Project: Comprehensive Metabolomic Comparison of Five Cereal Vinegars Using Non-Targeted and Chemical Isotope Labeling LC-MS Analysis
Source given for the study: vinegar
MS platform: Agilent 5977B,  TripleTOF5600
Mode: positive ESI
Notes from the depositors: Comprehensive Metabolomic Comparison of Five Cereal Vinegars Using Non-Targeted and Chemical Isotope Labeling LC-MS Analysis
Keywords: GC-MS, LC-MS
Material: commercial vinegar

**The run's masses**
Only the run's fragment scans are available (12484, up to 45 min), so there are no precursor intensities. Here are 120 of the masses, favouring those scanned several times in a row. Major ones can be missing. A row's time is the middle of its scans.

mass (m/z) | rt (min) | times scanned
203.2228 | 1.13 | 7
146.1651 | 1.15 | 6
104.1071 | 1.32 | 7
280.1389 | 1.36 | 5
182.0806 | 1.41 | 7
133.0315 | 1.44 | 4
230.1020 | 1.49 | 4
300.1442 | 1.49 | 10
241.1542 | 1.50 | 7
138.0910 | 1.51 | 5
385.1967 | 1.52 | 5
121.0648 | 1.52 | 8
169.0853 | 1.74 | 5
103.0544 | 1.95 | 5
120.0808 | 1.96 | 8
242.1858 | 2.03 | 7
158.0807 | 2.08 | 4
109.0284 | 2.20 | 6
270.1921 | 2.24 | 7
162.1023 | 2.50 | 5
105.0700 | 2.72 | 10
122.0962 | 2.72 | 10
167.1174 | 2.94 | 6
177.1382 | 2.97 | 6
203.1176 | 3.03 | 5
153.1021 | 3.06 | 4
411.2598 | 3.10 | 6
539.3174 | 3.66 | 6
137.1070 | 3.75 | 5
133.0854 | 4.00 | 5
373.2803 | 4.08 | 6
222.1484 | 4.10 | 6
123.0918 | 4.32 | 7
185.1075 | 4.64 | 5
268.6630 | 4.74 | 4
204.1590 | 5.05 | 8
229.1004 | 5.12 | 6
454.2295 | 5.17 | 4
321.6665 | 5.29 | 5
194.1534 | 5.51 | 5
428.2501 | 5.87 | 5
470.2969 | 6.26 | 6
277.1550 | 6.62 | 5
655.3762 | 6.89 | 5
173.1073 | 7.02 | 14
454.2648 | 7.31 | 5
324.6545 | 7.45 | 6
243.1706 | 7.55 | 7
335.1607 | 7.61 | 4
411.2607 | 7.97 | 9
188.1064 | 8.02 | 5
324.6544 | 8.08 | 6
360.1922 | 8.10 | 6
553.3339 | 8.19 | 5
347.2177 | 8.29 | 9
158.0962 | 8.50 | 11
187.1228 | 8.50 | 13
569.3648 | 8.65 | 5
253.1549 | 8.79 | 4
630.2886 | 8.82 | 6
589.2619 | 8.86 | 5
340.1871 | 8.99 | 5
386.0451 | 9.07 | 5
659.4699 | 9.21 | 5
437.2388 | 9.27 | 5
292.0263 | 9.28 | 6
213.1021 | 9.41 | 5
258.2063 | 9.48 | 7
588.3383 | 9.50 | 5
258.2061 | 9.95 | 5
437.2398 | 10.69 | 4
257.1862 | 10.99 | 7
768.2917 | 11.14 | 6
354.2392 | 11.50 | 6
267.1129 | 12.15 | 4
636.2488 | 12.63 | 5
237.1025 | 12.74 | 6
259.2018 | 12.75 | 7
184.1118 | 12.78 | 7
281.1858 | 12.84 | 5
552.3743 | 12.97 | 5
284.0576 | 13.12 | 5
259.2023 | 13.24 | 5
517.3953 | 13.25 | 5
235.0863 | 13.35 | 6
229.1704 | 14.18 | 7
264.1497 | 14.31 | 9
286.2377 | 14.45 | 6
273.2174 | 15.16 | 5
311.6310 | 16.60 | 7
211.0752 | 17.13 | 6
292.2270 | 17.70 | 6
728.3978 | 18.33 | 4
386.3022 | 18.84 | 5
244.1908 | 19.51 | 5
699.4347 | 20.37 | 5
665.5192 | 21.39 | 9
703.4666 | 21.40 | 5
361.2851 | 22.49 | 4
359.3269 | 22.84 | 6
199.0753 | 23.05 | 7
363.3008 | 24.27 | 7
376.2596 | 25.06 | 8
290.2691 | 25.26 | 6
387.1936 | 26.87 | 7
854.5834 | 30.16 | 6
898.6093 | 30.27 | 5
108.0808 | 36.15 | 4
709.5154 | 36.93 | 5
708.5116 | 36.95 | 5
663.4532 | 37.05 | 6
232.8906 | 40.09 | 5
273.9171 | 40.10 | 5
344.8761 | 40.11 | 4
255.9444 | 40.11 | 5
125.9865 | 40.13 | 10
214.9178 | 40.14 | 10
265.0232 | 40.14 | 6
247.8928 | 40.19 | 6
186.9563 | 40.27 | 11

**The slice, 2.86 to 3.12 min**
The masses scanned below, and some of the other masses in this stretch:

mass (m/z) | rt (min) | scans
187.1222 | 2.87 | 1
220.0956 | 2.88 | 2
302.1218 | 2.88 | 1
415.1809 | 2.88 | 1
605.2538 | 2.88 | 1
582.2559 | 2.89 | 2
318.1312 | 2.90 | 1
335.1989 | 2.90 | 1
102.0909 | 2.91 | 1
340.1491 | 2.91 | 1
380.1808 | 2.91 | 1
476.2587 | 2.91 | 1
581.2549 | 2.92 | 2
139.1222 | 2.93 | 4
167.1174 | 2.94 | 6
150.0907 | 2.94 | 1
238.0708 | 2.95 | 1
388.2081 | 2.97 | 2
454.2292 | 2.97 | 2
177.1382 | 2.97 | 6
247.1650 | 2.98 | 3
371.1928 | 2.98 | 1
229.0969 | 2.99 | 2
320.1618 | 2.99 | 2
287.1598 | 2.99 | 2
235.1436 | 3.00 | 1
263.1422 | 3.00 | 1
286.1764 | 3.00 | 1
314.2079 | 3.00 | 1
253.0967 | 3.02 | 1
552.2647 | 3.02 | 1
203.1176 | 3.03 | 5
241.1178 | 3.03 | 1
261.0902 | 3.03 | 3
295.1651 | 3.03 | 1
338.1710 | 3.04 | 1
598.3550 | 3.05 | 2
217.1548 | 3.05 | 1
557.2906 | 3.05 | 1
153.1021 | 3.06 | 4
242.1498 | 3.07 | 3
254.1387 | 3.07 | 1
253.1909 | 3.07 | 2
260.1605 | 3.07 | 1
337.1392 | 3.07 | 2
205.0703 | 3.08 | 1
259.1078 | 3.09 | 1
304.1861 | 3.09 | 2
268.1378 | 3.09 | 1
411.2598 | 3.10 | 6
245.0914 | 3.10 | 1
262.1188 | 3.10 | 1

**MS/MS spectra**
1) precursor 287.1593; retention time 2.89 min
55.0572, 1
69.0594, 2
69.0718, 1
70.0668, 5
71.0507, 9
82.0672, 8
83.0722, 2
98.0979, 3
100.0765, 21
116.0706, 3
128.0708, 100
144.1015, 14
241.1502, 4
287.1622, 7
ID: C13H23N2O5+; most likely C13H22N2O5 as [M+H]+. No structure assigned. Class: Carboxylic acids and derivatives.
Peak formulas, by exact mass:
100.0765 = C5H10NO+
128.0708 = C6H10NO2+
144.1015 = C7H14NO2+
287.1622 = C13H23N2O5+ precursor

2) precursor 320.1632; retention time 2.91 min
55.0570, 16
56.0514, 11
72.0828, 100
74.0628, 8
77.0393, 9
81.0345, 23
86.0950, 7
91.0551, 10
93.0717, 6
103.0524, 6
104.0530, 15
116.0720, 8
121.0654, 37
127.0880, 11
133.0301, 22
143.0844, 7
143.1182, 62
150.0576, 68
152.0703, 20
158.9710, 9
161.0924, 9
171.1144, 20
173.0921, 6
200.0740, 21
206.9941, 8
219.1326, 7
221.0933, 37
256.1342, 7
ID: Ion formula C13H26N3O4S+; adduct and structure open.
Peak formulas, by exact mass:
77.0393 = C6H5+
81.0345 = C5H5O+
91.0551 = C7H7+
104.0530 = C4H10NS+
121.0654 = C8H9O+
143.0844 = C11H11+
143.1182 = C7H15N2O+
150.0576 = C5H12NO2S+
152.0703 = C8H10NO2+
161.0924 = C6H13N2O3+
173.0921 = C7H13N2O3+
200.0740 = C9H14NO2S+
219.1326 = C9H19N2O4+
256.1342 = C8H22N3O4S+ loss of C5H4

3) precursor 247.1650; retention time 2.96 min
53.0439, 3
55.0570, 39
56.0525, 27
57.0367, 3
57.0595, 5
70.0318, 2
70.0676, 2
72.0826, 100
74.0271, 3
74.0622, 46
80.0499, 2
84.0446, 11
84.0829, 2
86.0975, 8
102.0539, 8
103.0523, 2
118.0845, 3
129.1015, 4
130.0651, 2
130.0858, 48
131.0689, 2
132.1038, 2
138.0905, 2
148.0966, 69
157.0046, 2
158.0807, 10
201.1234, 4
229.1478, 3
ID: Fragments with one fitting formula: 148.0966 C6H14NO3+, 102.0539 C4H8NO2+, 86.0975 C5H12N+, 84.0446 C4H6NO+. No formula scored well. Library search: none.

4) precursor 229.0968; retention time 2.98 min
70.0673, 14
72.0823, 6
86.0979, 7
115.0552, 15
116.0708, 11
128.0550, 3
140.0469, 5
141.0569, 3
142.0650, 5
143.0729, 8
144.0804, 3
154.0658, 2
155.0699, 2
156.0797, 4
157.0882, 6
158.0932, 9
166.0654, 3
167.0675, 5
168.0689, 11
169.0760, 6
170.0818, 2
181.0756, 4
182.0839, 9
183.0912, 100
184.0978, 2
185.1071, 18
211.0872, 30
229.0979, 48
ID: Ion formula C13H13N2O2+; adduct and structure open.
Peak formulas, by exact mass:
115.0552 = C9H7+
142.0650 = C10H8N+ loss of C3H5NO2
156.0797 = C11H10N+ loss of C2H3NO2
168.0689 = C11H8N2+•
169.0760 = C11H9N2+ loss of C2H4O2
183.0912 = C12H11N2+ loss of CH2O2
185.1071 = C12H13N2+ loss of CO2
211.0872 = C13H11N2O+ loss of H2O
229.0979 = C13H13N2O2+ precursor

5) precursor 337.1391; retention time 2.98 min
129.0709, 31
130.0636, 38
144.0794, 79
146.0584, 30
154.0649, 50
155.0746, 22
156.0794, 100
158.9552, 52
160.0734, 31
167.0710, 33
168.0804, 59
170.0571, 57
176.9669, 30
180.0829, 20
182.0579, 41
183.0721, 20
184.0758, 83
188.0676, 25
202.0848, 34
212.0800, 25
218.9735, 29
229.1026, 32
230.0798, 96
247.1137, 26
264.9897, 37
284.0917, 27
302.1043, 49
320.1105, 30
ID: Fragments with one fitting formula: 129.0709 C10H9+. No formula scored well. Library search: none.

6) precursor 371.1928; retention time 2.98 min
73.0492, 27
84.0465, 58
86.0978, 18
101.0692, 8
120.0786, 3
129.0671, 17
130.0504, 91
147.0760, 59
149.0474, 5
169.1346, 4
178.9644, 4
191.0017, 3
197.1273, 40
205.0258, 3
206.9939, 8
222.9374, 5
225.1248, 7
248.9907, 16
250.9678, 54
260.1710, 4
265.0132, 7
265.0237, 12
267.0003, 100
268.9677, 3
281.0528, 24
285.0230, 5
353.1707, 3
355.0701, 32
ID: Fragments with one fitting formula: 147.0760 C5H11N2O3+, 130.0504 C5H8NO3+. No formula scored well. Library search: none.

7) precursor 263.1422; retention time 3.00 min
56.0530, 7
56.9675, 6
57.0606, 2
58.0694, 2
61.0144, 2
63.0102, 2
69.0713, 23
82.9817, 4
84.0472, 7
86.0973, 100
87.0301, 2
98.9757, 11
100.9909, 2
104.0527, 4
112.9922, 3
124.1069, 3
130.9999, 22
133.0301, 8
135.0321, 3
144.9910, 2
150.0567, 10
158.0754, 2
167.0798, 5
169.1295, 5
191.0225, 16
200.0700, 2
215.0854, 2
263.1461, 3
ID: Fragments with one fitting formula: 86.0973 C5H12N+. Commonly read as 86.0973 (leucine or isoleucine immonium), though other structures fit. No formula scored well. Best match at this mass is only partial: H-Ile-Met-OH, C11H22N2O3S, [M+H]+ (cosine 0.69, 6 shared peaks).

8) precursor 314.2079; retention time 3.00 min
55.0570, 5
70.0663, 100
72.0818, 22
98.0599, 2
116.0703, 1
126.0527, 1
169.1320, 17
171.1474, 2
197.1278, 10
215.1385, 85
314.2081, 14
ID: C15H28N3O4+; most likely C15H27N3O4 as [M+H]+. No structure assigned.
Peak formulas, by exact mass:
70.0663 = C4H8N+
72.0818 = C4H10N+
197.1278 = C10H17N2O2+
215.1385 = C10H19N2O3+ loss of C5H9NO
314.2081 = C15H28N3O4+ precursor
Candidates for C15H27N3O4 [M+H]+, with the chance of each:
Val-Pro-Val, CC(C)C(N)C(=O)N1CCCC1C(=O)NC(C(=O)O)C(C)C: 0.22
Pro-Val-Val, CC(C)C(NC(=O)C(NC(=O)C1CCCN1)C(C)C)C(=O)O: 0.08
Val-Val-Pro, CC(C)C(N)C(=O)NC(C(=O)N1CCCC1C(=O)O)C(C)C: 0.06
something else: 0.64

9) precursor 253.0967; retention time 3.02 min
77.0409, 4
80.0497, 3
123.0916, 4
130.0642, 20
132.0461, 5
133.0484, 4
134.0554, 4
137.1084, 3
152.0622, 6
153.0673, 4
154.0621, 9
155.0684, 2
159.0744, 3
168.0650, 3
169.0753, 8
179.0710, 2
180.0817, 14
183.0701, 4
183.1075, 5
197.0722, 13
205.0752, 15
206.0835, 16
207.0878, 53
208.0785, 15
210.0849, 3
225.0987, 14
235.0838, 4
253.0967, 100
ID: C15H13N2O2+; most likely C15H12N2O2 as [M+H]+. No structure assigned.

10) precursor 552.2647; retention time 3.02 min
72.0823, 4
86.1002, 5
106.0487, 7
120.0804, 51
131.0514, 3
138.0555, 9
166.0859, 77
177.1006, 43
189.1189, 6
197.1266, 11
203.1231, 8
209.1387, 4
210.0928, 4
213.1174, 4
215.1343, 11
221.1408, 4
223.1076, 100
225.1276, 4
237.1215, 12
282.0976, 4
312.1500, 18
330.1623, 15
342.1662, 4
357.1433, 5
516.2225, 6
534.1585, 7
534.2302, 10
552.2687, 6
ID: Fragments with one fitting formula: 120.0804 C8H10N+, 106.0487 C3H8NO3+. Commonly read as 120.0804 (phenylalanine immonium), though other structures fit. No formula scored well. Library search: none.

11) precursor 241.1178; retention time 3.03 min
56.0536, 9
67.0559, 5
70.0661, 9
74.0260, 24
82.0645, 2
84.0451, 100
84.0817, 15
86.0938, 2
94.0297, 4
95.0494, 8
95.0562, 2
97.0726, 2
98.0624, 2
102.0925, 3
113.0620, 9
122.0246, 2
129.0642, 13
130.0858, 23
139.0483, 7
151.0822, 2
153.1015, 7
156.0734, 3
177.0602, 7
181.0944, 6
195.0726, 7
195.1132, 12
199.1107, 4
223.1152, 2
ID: Ion formula C11H17N2O4+; adduct and structure open.
Peak formulas, by exact mass:
70.0661 = C4H8N+
84.0451 = C4H6NO+
84.0817 = C5H10N+
95.0494 = C6H7O+
130.0858 = C6H12NO2+
153.1015 = C8H13N2O+ loss of C3H4O3
195.1132 = C10H15N2O2+ loss of CH2O2

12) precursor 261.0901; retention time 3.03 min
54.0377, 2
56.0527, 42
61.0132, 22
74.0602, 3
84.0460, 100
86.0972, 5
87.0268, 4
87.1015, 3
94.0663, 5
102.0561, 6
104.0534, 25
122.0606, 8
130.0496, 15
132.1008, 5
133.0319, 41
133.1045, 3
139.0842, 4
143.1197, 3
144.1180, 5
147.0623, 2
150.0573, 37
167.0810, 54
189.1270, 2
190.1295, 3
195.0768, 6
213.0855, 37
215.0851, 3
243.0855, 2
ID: Ion formula C10H17N2O4S+; adduct and structure open.
Peak formulas, by exact mass:
86.0972 = C5H12N+
94.0663 = C6H8N+
102.0561 = C4H8NO2+
104.0534 = C4H10NS+
122.0606 = C7H8NO+
130.0496 = C5H8NO3+
132.1008 = C6H14NO2+
133.0319 = C5H9O2S+
150.0573 = C5H12NO2S+
167.0810 = C8H11N2O2+ loss of C2H6O2S
195.0768 = C9H11N2O3+
213.0855 = C9H13N2O4+ loss of CH4S

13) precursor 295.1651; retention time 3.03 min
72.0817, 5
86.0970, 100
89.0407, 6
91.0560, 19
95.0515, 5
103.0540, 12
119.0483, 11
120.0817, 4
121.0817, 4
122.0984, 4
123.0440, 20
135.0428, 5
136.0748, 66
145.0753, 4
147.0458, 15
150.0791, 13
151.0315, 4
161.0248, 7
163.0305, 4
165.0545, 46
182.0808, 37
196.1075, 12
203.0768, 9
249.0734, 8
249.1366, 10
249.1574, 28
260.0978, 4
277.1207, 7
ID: Tentatively H-Leu-Tyr-OH, CC(C)CC(N)C(=O)NC(Cc1ccc(O)cc1)C(=O)O or a related isomer (C15H22N2O4, [M+H]+).
Peak formulas, by exact mass:
72.0817 = C4H10N+
86.0970 = C5H12N+
103.0540 = C8H7+
119.0483 = C8H7O+
123.0440 = C7H7O2+
136.0748 = C8H10NO+
145.0753 = C9H9N2+
150.0791 = C8H10N2O+•
165.0545 = C9H9O3+
182.0808 = C9H12NO3+

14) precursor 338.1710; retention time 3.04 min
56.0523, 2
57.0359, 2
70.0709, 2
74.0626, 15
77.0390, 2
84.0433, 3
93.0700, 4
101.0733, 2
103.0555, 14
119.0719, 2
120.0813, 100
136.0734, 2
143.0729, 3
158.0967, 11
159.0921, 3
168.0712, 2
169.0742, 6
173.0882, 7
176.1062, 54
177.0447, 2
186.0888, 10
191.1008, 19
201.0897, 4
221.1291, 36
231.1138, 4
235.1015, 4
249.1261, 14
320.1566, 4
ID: Tentatively Phe-Thr-Ala, CC(NC(=O)C(NC(=O)C(N)Cc1ccccc1)C(C)O)C(=O)O or a related isomer (C16H23N3O5, [M+H]+).
Peak formulas, by exact mass:
93.0700 = C7H9+
103.0555 = C8H7+
120.0813 = C8H10N+
158.0967 = C11H12N+
176.1062 = C11H14NO+
221.1291 = C12H17N2O2+
249.1261 = C16H15N3+•
Candidates for C16H23N3O5 [M+H]+, with the chance of each:
Phe-Thr-Ala, CC(NC(=O)C(NC(=O)C(N)Cc1ccccc1)C(C)O)C(=O)O: 0.36
something else: 0.64

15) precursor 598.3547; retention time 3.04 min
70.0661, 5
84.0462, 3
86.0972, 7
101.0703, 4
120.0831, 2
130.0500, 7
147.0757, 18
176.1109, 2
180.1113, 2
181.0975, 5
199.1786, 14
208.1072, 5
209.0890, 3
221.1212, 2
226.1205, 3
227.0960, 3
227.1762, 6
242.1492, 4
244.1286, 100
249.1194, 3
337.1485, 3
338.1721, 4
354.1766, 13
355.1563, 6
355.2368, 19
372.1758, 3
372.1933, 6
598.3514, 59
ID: C27H48N7O8+; most likely C27H47N7O8 as [M+H]+. No structure assigned.
Peak formulas, by exact mass:
70.0661 = C4H8N+
86.0972 = C5H12N+
101.0703 = C4H9N2O+
130.0500 = C5H8NO3+
147.0757 = C5H11N2O3+
181.0975 = C9H13N2O2+
208.1072 = C10H14N3O2+
227.1762 = C12H23N2O2+
242.1492 = C11H20N3O3+
244.1286 = C10H18N3O4+
354.1766 = C15H24N5O5+
355.1563 = C10H23N6O8+
598.3514 = C27H48N7O8+ precursor

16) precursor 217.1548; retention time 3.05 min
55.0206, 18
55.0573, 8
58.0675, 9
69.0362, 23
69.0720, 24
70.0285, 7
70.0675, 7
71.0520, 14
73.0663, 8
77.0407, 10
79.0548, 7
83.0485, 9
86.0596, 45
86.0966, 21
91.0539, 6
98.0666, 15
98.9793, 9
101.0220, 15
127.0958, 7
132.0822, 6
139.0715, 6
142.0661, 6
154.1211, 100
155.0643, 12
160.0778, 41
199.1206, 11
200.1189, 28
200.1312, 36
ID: C10H21N2O3+; most likely C10H20N2O3 as [M+H]+. No structure assigned.

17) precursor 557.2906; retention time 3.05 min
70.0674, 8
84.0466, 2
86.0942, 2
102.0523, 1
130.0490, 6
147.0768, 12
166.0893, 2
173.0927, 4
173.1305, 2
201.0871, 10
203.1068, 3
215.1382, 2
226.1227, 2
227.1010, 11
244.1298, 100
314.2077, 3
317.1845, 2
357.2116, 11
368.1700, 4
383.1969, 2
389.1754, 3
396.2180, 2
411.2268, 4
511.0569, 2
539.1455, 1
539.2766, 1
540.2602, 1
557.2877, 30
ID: Formula candidates: C23H45N2O13+ 0.34. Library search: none.

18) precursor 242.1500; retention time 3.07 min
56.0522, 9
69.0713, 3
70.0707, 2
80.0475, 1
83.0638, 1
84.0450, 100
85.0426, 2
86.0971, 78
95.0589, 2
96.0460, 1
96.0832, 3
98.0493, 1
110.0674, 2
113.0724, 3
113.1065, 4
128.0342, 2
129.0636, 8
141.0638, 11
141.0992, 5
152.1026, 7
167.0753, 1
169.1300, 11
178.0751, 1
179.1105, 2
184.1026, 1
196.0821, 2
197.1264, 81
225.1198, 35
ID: Tentative composition C11H20N3O3+. This ion alone may not settle the call.
Peak formulas, by exact mass:
84.0450 = C4H6NO+
86.0971 = C5H12N+
152.1026 = C4H14N3O3+ loss of C7H6

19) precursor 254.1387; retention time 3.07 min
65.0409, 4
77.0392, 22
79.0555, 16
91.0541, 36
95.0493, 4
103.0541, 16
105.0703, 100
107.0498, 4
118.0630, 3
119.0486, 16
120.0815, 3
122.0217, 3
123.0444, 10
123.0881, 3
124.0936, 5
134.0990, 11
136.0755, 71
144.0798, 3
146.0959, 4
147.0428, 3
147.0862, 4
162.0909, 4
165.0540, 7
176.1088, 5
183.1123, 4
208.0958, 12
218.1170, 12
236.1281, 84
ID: C13H20NO4+; most likely C13H19NO4 as [M+H]+. No structure assigned.
Peak formulas, by exact mass:
77.0392 = C6H5+
91.0541 = C7H7+
95.0493 = C6H7O+
103.0541 = C8H7+
105.0703 = C8H9+
107.0498 = C7H7O+
119.0486 = C8H7O+
123.0444 = C7H7O2+
136.0755 = C8H10NO+
165.0540 = C9H9O3+ loss of C4H11NO
208.0958 = C11H14NO3+ loss of C2H6O
218.1170 = C13H16NO2+ loss of 2 H2O
236.1281 = C13H18NO3+ loss of H2O

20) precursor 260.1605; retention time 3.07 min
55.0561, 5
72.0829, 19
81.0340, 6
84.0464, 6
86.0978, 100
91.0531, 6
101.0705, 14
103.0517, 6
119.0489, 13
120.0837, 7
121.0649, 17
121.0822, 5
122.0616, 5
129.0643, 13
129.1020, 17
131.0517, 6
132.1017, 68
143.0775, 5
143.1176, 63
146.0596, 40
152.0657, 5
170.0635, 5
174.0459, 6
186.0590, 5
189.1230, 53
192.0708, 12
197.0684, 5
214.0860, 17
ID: C11H22N3O4+; most likely C11H21N3O4 as [M+H]+. No structure assigned.
Peak formulas, by exact mass:
81.0340 = C5H5O+
91.0531 = C7H7+
101.0705 = C4H9N2O+
119.0489 = C8H7O+
121.0649 = C8H9O+
129.1020 = C6H13N2O+
132.1017 = C6H14NO2+
143.1176 = C7H15N2O+
146.0596 = C9H8NO+
152.0657 = C3H10N3O4+
189.1230 = C8H17N2O3+ loss of C3H5NO
Candidates for C11H21N3O4 [M+H]+, with the chance of each:
Ala-Gly-Leu, CC(C)CC(NC(=O)CNC(=O)C(C)N)C(=O)O: 0.19
Ala-Gly-Ile, CCC(C)C(NC(=O)CNC(=O)C(C)N)C(=O)O: 0.09
something else: 0.72

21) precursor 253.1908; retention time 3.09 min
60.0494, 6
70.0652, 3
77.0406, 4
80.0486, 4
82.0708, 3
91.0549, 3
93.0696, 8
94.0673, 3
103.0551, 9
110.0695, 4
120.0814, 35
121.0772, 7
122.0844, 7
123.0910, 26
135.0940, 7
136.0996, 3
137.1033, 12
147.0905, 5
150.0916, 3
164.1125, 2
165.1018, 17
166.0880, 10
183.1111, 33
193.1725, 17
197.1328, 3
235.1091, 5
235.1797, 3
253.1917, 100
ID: Fragments with one fitting formula: 120.0814 C8H10N+, 93.0696 C7H9+, 91.0549 C7H7+, 70.0652 C4H8N+. Commonly read as 120.0814 (phenylalanine immonium), though other structures fit. No formula scored well. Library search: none.

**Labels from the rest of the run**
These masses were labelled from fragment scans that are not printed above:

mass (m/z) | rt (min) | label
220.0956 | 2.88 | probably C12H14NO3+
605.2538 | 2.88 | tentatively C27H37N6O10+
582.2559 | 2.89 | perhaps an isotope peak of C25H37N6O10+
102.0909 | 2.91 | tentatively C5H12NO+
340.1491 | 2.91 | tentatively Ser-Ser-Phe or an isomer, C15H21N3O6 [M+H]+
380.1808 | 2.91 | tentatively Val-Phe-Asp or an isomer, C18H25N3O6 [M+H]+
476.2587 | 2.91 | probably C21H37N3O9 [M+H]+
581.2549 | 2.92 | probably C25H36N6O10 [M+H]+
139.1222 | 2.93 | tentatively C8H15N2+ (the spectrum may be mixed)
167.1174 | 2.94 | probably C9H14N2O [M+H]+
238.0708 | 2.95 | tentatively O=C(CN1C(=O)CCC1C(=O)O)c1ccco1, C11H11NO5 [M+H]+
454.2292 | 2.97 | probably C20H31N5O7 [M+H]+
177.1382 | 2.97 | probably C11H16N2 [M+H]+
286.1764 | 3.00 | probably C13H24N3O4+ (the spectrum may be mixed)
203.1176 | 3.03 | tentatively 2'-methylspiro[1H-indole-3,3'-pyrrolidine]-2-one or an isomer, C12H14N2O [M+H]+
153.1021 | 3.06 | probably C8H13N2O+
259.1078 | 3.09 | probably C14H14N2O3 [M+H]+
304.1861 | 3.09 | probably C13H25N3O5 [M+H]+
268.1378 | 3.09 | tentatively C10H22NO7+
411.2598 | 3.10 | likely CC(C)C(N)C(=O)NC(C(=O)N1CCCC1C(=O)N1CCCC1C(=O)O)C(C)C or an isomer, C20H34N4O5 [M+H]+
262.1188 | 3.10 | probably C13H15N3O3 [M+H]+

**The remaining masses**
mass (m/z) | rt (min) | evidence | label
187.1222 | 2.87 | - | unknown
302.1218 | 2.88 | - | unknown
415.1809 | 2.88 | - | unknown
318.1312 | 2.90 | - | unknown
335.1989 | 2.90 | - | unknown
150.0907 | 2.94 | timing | probably [M+H-NH3]+ of the molecule that gives 167.1174 (C9H14N2O)
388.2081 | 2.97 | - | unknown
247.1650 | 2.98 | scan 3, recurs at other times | unknown (perhaps background, or a peak's tail)
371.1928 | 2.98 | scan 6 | unknown
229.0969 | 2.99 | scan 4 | C13H13N2O2+
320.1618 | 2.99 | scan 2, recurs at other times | C13H26N3O4S+ (perhaps background, or a peak's tail)
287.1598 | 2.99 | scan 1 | probably C13H22N2O5 [M+H]+
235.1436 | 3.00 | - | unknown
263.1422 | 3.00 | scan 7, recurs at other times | unknown (perhaps background, or a peak's tail)
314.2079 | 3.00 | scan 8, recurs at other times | probably C15H27N3O4 [M+H]+ (perhaps background, or a peak's tail)
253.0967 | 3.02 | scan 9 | probably C15H12N2O2 [M+H]+
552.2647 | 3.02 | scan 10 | unknown
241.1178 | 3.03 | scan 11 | C11H17N2O4+
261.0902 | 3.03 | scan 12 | C10H17N2O4S+
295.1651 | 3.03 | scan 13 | tentatively H-Leu-Tyr-OH or an isomer, C15H22N2O4 [M+H]+
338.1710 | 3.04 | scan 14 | tentatively Phe-Thr-Ala or an isomer, C16H23N3O5 [M+H]+
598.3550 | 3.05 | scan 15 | probably C27H47N7O8 [M+H]+
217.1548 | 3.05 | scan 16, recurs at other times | probably C10H20N2O3 [M+H]+ (perhaps background, or a peak's tail)
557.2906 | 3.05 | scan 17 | unknown
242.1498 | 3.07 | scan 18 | tentatively C11H20N3O3+
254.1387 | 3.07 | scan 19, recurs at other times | probably C13H19NO4 [M+H]+ (perhaps background, or a peak's tail)
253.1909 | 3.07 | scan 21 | unknown
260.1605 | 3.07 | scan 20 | probably C11H21N3O4 [M+H]+
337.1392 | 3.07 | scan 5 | unknown
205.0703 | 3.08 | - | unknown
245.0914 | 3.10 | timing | probably [M+H-NH3]+ of the molecule that gives 262.1188 (C13H15N3O3)

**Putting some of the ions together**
- At 2.94 min, 2 masses probably come from one molecule, C9H14N2O: 167.1174 [M+H]+ and 150.0907 [M+H-NH3]+.
- At 3.10 min, 2 masses probably come from one molecule, C13H15N3O3: 262.1188 [M+H]+ and 245.0914 [M+H-NH3]+.